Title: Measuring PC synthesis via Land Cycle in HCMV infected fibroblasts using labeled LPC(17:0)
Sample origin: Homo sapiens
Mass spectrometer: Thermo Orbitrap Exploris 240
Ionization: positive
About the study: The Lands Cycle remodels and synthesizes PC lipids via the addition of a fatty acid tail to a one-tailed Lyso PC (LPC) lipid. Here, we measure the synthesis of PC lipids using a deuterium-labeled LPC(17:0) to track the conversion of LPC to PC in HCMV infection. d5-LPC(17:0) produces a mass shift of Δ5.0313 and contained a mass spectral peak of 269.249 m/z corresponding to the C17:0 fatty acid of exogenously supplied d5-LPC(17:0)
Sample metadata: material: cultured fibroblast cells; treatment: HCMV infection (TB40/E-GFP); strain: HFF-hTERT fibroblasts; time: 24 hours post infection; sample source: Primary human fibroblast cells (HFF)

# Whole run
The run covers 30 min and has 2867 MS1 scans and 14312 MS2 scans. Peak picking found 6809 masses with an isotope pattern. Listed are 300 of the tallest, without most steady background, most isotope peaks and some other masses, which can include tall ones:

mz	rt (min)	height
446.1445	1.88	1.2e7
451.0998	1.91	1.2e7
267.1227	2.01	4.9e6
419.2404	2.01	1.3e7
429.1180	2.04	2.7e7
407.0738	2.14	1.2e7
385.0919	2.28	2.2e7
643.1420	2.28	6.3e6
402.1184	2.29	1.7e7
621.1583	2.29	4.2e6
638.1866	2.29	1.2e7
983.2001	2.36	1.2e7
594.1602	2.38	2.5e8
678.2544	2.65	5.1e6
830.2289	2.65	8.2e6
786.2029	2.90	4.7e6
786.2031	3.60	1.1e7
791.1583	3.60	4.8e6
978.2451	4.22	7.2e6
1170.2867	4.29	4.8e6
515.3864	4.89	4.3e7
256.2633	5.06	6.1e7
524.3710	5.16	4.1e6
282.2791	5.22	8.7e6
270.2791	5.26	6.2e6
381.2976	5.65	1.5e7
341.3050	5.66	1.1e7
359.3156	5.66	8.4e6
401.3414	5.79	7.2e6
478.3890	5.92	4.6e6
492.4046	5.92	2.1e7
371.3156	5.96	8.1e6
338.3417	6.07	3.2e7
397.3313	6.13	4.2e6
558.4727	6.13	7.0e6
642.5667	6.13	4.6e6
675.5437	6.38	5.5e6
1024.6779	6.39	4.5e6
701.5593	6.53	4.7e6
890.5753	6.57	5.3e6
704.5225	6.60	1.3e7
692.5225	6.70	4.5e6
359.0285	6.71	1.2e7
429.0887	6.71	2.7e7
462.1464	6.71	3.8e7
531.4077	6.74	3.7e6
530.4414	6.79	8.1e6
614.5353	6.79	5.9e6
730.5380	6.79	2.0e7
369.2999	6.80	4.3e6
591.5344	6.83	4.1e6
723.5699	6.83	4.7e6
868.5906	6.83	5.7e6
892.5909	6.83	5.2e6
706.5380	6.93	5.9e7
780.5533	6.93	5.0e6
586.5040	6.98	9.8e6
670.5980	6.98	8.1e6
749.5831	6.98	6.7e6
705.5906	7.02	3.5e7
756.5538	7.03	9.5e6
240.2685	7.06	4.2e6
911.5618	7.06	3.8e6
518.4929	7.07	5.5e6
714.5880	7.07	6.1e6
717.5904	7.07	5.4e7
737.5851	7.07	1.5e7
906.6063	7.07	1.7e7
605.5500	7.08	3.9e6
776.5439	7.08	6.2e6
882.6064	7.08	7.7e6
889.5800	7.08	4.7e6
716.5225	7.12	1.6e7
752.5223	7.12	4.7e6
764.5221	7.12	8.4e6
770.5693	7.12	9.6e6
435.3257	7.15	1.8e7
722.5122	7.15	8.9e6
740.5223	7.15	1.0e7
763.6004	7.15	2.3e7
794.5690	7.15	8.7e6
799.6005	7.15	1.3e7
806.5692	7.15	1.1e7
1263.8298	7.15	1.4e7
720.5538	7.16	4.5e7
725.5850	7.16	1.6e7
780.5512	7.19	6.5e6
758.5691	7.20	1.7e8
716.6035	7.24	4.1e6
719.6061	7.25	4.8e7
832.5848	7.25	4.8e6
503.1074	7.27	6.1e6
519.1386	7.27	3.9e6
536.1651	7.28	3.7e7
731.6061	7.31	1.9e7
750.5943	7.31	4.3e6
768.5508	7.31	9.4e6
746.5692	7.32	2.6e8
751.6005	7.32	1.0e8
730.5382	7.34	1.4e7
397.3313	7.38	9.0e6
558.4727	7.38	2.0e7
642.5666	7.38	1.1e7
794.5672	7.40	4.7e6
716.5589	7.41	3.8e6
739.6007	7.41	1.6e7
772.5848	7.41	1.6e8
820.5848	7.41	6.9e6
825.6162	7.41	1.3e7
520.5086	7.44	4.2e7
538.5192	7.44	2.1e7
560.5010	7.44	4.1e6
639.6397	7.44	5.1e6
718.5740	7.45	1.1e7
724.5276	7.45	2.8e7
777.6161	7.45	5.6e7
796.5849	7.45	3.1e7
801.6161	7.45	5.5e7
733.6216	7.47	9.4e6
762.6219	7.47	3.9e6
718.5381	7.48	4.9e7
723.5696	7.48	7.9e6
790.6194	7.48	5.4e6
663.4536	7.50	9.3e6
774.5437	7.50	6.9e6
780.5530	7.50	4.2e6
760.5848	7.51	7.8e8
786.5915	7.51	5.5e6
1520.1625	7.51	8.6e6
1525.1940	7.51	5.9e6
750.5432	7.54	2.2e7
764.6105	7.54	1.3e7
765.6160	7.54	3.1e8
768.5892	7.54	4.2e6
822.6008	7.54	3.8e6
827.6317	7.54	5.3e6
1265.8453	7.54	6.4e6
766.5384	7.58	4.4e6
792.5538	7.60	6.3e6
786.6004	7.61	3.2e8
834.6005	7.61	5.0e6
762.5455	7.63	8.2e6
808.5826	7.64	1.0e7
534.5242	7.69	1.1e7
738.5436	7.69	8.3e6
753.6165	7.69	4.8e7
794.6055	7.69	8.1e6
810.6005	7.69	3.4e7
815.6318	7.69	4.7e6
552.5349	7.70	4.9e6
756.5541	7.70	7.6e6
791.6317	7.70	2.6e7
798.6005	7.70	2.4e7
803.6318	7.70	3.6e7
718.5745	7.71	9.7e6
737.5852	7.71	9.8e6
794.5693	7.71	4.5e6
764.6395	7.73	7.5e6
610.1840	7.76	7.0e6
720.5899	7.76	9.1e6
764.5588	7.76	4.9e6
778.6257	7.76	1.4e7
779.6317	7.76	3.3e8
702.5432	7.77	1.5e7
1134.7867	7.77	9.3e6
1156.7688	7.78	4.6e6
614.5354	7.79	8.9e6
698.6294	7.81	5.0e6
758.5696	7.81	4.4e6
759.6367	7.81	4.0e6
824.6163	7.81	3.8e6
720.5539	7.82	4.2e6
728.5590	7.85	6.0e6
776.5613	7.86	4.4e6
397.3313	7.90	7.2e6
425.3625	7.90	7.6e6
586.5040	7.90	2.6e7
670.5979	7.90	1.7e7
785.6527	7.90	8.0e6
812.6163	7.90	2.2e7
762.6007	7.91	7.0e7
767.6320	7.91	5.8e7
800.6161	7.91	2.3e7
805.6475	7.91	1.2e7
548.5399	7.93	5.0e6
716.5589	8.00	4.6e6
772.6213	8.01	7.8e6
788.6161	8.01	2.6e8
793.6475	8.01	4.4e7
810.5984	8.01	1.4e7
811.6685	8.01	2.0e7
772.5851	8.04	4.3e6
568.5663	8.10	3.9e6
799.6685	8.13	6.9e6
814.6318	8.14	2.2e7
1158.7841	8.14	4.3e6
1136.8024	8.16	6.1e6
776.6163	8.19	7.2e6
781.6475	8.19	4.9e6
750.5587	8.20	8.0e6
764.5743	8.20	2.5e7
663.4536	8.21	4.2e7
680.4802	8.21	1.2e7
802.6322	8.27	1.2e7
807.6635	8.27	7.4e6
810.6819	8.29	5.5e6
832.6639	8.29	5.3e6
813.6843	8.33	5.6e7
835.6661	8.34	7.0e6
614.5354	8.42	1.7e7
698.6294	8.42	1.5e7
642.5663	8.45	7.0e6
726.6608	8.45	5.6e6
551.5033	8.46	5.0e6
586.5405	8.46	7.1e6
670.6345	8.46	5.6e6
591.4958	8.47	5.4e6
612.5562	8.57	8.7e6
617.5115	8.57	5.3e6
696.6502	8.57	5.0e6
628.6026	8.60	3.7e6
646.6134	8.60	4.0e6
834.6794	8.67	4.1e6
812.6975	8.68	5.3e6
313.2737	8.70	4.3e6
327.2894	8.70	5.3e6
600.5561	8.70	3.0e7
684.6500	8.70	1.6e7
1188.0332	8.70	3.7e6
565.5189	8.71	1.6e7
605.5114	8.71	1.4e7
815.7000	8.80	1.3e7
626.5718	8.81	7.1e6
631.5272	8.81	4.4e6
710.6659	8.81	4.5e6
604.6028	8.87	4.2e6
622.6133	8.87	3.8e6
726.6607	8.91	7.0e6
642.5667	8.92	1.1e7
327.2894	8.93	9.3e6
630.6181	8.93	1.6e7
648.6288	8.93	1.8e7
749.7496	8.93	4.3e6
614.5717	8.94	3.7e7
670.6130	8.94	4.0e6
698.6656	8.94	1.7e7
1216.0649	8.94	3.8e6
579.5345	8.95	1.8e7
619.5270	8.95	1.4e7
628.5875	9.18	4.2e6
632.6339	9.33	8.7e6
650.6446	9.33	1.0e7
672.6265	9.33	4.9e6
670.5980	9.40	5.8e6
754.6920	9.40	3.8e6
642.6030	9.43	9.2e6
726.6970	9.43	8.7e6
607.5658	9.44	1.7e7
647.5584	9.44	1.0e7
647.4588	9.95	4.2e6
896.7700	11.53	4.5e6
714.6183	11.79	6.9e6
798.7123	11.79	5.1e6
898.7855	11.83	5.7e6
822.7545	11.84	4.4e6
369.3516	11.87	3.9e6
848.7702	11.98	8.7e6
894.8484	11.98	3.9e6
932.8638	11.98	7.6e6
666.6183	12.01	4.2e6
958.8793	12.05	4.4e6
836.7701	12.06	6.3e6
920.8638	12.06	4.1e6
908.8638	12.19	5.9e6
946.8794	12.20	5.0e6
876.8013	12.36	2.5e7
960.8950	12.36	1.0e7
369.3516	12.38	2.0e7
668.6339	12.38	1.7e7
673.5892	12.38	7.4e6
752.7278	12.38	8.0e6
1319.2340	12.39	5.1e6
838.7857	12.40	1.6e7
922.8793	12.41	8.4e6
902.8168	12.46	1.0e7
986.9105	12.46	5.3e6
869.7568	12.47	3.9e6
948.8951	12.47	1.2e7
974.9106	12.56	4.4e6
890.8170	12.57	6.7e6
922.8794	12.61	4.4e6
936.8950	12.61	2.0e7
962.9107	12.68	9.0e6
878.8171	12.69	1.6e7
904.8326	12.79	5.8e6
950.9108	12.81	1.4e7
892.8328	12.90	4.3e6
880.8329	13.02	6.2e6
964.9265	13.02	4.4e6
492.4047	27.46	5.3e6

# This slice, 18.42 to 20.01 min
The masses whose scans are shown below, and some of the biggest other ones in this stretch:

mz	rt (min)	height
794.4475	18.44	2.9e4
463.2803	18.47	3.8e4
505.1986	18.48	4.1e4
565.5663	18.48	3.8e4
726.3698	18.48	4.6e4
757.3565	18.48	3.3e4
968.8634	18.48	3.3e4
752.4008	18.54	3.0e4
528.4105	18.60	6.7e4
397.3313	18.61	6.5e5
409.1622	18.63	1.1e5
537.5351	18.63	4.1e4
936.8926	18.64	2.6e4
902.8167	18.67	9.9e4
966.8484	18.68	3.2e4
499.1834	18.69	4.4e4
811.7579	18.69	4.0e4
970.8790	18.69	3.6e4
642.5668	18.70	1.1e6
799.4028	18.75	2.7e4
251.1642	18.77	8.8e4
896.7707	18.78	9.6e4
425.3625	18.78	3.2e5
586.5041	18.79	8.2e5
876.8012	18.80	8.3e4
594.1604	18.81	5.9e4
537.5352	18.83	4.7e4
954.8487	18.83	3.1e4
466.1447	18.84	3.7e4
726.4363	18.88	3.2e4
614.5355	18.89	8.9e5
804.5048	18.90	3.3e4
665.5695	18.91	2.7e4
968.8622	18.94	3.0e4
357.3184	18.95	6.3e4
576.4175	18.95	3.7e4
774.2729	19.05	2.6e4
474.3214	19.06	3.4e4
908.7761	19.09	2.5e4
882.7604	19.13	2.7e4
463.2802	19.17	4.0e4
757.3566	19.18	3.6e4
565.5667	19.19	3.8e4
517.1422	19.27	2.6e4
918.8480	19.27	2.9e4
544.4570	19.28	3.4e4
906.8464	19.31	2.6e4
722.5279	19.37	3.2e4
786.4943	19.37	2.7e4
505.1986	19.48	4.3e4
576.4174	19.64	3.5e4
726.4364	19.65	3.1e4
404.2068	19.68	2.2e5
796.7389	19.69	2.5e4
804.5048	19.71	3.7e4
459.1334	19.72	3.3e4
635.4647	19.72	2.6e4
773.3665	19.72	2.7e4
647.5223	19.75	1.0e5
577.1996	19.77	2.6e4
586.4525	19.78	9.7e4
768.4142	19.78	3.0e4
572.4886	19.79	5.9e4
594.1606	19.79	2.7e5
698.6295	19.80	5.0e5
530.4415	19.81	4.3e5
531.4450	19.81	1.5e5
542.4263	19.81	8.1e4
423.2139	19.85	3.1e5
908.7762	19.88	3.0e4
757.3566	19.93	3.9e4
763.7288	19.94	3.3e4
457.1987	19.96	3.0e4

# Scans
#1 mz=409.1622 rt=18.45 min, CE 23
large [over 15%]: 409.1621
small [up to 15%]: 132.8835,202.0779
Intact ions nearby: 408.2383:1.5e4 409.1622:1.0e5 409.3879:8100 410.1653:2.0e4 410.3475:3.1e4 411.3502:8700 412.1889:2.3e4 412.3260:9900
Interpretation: Composition C22H26NaO6+; not identified further. Another ion of the same compound would help confirm this.

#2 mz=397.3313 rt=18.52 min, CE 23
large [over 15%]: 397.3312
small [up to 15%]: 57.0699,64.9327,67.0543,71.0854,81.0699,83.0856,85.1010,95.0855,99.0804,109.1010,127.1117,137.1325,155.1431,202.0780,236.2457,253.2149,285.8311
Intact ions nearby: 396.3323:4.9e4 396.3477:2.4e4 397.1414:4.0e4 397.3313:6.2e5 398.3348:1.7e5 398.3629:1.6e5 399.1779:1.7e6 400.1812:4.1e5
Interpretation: Assigned product ions: 155.1431 C10H19O+, 127.1117 C8H15O+, 57.0699 C4H9+. Composition C24H45O4+; not identified further. Class: Fatty Acyls. May be an in-source fragment.

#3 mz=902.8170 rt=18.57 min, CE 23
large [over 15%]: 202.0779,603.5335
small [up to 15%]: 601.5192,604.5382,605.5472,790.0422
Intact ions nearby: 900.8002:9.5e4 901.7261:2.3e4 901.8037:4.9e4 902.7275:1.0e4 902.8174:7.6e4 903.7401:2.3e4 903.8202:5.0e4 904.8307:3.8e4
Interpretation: Fragment formulas: 603.5335 C39H71O4+, 601.5192 C39H69O4+. Lipid: TG 54:3 (C57H104O6, [M+NH4]+).

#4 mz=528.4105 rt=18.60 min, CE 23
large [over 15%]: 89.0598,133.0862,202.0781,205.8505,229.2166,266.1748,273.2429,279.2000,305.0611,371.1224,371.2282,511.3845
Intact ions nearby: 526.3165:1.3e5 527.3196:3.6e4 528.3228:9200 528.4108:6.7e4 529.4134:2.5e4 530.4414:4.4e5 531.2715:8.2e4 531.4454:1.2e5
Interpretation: Assigned product ions: 511.3845 C26H55O9+, 89.0598 C4H9O2+. Composition C26H58NO9+; not identified further.

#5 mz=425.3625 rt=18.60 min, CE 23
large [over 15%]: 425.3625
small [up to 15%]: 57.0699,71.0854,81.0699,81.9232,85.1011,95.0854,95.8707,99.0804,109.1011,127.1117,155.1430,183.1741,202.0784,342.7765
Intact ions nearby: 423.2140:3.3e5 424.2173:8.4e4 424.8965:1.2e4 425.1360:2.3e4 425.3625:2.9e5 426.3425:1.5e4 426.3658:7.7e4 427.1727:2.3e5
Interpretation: Peaks explained: 155.1430 C10H19O+, 81.0699 C6H9+. Composition C26H49O4+; not identified further. May be an in-source fragment.

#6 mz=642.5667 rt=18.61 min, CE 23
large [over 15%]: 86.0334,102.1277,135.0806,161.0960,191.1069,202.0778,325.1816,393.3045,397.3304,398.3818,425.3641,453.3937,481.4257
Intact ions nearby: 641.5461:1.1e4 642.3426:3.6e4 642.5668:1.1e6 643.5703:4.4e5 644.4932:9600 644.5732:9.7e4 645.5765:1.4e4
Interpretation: Fragment formulas: 481.4257 C30H57O4+, 453.3937 C28H53O4+, 397.3304 C24H45O4+, 191.1069 C12H15O2+. Composition C38H76NO6+; not identified further. Class: Glycerolipids.

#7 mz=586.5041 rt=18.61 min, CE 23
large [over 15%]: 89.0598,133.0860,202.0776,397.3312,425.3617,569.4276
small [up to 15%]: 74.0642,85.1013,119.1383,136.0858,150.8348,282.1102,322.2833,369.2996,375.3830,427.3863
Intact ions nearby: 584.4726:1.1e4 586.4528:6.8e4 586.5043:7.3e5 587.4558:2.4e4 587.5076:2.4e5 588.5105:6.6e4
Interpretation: Assigned product ions: 425.3617 C26H49O4+, 397.3312 C24H45O4+, 369.2996 C22H41O4+. Best ion formula, uncertain: C34H68NO6+.

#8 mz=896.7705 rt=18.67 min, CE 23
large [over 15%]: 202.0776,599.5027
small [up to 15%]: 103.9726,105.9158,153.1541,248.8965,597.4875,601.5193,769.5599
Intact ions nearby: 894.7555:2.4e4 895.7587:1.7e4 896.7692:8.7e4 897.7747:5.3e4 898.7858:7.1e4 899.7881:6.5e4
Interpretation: Assigned ions: 601.5193 C39H69O4+, 599.5027 C39H67O4+, 597.4875 C39H65O4+. triacylglycerol; TG 54:6; C57H98O6; [M+NH4]+.

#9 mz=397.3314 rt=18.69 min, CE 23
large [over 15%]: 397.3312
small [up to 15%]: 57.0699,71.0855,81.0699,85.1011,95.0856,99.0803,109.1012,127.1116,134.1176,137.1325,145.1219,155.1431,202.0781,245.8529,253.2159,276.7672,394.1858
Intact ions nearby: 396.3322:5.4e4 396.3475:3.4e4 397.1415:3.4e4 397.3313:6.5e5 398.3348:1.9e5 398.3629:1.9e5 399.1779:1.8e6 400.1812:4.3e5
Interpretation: Fragments: 155.1431 C10H19O+, 127.1116 C8H15O+, 81.0699 C6H9+. Composition C24H45O4+; not identified further. May be an in-source fragment.

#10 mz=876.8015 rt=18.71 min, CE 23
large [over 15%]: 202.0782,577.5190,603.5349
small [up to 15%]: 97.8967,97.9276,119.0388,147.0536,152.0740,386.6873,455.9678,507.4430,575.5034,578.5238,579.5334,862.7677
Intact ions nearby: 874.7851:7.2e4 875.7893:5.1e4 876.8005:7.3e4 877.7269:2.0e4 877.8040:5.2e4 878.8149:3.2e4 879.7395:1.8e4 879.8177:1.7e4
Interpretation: Assigned ions: 603.5349 C39H71O4+, 579.5334 C37H71O4+, 577.5190 C37H69O4+, 575.5034 C37H67O4+. triacylglycerol; TG 52:2; C55H102O6; [M+NH4]+.

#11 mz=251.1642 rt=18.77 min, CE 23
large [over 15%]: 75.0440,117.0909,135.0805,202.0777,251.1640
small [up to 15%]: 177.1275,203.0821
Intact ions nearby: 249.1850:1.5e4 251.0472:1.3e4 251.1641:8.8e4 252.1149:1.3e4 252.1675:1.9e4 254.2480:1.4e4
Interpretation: Assigned product ions: 135.0805 C9H11O+, 117.0909 C6H13O2+. Best ion formula, uncertain: C15H23O3+.

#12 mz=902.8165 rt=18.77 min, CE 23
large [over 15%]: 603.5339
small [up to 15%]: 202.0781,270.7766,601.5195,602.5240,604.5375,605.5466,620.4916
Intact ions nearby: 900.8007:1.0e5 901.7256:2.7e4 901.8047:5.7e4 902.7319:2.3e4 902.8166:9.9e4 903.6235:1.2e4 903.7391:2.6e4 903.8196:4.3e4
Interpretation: triacylglycerol; TG 54:3; C57H104O6; [M+NH4]+. Only the total of carbons and double bonds is known.

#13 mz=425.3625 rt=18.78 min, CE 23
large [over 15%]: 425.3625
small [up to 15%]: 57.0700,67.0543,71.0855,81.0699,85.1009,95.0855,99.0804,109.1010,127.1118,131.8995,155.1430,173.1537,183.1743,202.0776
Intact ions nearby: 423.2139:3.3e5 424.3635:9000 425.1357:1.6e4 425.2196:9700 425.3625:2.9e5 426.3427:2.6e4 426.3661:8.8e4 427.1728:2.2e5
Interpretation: Assigned product ions: 155.1430 C10H19O+, 81.0699 C6H9+. Composition C26H49O4+; not identified further. May be an in-source fragment.

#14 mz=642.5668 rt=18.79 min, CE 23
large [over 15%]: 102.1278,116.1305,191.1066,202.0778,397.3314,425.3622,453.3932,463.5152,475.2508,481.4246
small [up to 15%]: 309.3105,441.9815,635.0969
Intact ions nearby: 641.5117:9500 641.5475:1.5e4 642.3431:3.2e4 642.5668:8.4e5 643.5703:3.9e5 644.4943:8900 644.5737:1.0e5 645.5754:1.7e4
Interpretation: Fragments: 481.4246 C30H57O4+, 453.3932 C28H53O4+, 425.3622 C26H49O4+. Composition C38H76NO6+; not identified further.

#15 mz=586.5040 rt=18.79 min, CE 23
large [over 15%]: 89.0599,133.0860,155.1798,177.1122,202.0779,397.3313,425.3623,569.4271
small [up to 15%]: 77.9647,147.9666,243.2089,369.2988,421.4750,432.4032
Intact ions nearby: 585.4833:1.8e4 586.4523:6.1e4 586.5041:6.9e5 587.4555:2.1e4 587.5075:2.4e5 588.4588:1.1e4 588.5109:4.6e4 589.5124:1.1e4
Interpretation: Best ion formula, uncertain: C34H68NO6+.

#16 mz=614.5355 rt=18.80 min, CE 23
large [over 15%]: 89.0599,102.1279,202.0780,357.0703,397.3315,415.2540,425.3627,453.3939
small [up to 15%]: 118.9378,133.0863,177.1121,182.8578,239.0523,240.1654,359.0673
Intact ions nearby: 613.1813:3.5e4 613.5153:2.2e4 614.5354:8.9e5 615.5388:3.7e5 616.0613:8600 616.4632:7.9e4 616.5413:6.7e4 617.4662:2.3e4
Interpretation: Fragments: 453.3939 C28H53O4+, 425.3627 C26H49O4+. Likely formula C36H68O6 ([M+NH4]+, ion C36H72NO6+).

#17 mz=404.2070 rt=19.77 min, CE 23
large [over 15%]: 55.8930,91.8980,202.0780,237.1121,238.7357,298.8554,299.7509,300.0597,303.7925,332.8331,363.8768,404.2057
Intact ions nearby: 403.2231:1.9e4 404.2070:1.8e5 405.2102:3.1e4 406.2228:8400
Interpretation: Best ion formula, uncertain: C22H30NO6+. This scan alone may not settle the call. Much of the strong signal is not assigned to this ion.

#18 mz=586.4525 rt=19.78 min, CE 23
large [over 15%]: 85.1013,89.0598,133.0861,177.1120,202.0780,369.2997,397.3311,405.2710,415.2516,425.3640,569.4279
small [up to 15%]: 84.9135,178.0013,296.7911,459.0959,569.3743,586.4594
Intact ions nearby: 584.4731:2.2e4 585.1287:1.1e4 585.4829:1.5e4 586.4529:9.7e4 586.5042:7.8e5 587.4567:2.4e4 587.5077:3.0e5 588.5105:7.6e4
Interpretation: Fragment formulas: 177.1120 C8H17O4+, 133.0861 C6H13O3+, 89.0598 C4H9O2+, 85.1013 C6H13+. Best ion formula, uncertain: C29H64NO10+. The spectrum may be mixed.

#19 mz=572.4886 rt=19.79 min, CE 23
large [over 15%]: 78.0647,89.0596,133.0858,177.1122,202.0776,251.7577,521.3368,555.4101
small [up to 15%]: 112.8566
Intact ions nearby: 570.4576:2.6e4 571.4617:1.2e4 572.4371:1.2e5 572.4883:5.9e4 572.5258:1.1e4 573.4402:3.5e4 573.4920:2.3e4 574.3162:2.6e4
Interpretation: Best ion formula, uncertain: C33H66NO6+. This scan alone may not settle the call. The spectrum may be mixed.

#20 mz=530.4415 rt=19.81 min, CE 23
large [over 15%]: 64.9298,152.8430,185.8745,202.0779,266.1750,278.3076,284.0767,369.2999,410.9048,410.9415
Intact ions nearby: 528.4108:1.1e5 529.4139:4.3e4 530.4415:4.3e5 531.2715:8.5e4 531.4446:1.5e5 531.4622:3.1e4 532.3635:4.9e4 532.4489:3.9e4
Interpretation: Best ion formula, uncertain: C30H60NO6+. This scan alone may not settle the call.

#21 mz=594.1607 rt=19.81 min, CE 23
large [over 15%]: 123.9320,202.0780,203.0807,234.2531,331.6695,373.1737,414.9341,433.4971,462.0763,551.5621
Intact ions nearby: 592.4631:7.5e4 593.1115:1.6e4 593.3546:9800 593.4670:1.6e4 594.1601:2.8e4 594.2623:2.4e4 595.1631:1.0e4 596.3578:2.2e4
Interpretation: Unassigned. The spectrum may be mixed.

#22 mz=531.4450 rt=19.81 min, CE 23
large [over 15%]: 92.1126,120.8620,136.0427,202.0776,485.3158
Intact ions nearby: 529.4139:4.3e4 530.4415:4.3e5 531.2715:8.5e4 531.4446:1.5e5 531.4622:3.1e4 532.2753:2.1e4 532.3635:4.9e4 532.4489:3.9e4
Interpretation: Best ion formula, uncertain: C30H60NO6+. What was isolated is the M+1 isotope of that ion.

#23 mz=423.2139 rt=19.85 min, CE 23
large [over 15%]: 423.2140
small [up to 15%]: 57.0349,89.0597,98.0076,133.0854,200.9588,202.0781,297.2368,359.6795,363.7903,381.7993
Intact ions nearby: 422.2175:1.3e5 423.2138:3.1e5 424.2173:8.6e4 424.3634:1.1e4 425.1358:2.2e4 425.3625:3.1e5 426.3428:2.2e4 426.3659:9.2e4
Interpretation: Formula candidates: C19H36O8P+, score 0.33.

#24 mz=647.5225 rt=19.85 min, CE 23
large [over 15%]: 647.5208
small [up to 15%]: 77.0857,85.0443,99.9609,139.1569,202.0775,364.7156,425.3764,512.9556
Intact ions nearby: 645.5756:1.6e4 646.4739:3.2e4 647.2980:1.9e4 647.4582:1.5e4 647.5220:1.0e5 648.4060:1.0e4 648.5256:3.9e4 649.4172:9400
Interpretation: Best ion formula, uncertain: C38H72NaO6+. Another ion of the same compound would help confirm this.

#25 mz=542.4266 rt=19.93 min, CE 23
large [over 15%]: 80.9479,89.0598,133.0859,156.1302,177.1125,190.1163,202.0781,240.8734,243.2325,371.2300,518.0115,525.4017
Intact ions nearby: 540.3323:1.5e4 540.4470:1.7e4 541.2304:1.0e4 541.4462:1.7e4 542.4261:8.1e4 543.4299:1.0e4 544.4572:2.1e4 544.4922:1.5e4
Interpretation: Tentatively CCCCCCCCCCCOCCOCCOCCOCCOCCOCCOCCOCCO or a related isomer (C27H56O9, [M+NH4]+).

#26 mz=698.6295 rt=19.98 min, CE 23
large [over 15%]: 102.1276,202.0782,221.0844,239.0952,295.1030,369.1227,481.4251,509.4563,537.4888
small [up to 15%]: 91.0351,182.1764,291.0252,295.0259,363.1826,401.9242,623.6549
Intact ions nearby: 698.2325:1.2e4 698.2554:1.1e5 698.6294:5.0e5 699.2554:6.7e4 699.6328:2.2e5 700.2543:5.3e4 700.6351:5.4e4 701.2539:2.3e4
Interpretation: Peaks explained: 537.4888 C34H65O4+, 509.4563 C32H61O4+, 481.4251 C30H57O4+. Composition C42H84NO6+; not identified further.

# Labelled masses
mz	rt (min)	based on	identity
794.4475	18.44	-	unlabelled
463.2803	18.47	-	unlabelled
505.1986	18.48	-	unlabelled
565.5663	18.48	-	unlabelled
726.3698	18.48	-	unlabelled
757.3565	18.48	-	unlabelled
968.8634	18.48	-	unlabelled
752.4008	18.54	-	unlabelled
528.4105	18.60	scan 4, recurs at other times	C26H58NO9+ (perhaps background, or a peak's tail)
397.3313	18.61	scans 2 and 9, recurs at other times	C24H45O4+ (perhaps background, or a peak's tail)
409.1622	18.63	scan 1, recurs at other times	probably C22H26NaO6+ (perhaps background, or a peak's tail)
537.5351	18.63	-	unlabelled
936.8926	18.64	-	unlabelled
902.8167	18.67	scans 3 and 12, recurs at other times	TG 54:3, C57H104O6 [M+NH4]+ (perhaps background, or a peak's tail)
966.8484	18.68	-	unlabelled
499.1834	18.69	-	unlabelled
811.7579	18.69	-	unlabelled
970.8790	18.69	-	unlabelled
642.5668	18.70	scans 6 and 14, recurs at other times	C38H76NO6+ (perhaps background, or a peak's tail)
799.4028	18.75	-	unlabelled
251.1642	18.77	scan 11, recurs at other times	tentatively C15H23O3+ (perhaps background, or a peak's tail)
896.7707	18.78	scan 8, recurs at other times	TG 54:6, C57H98O6 [M+NH4]+ (perhaps background, or a peak's tail)
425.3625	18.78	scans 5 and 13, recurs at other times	C26H49O4+ (perhaps background, or a peak's tail)
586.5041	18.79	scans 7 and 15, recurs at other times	tentatively C34H68NO6+ (perhaps background, or a peak's tail)
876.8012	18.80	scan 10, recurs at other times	TG 52:2, C55H102O6 [M+NH4]+ (perhaps background, or a peak's tail)
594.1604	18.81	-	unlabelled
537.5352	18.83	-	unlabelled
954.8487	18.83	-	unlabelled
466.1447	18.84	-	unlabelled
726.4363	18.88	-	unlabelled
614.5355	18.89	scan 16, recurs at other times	probably C36H68O6 [M+NH4]+ (perhaps background, or a peak's tail)
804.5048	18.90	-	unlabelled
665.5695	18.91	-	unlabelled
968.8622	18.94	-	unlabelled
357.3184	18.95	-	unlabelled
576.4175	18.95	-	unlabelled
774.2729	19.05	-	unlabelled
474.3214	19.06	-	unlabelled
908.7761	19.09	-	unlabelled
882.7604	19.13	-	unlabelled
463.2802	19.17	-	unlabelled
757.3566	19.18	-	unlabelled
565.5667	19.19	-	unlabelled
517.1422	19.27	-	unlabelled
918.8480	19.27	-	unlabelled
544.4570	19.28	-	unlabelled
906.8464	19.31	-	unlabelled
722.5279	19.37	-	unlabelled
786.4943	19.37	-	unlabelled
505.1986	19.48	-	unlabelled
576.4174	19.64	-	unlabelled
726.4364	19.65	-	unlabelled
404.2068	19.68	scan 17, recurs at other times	tentatively C22H30NO6+ (the spectrum may be mixed) (perhaps background, or a peak's tail)
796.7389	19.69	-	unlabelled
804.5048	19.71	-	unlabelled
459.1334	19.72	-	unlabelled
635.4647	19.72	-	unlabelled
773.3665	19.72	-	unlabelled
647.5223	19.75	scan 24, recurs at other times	tentatively C38H72NaO6+ (perhaps background, or a peak's tail)
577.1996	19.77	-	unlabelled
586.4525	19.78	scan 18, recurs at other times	tentatively C29H64NO10+ (the spectrum may be mixed) (perhaps background, or a peak's tail)
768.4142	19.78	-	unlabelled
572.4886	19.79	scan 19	tentatively C33H66NO6+ (the spectrum may be mixed)
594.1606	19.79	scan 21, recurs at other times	unlabelled (perhaps background, or a peak's tail)
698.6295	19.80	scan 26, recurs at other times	probably C42H84NO6+ (perhaps background, or a peak's tail)
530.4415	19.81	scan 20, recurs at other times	tentatively C30H60NO6+ (perhaps background, or a peak's tail)
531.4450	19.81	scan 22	perhaps an isotope peak of C30H60NO6+
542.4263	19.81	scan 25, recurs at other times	tentatively CCCCCCCCCCCOCCOCCOCCOCCOCCOCCOCCOCCO or an isomer, C27H56O9 [M+NH4]+, usually a lab contaminant (perhaps background, or a peak's tail)
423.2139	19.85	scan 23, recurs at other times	unlabelled (perhaps background, or a peak's tail)
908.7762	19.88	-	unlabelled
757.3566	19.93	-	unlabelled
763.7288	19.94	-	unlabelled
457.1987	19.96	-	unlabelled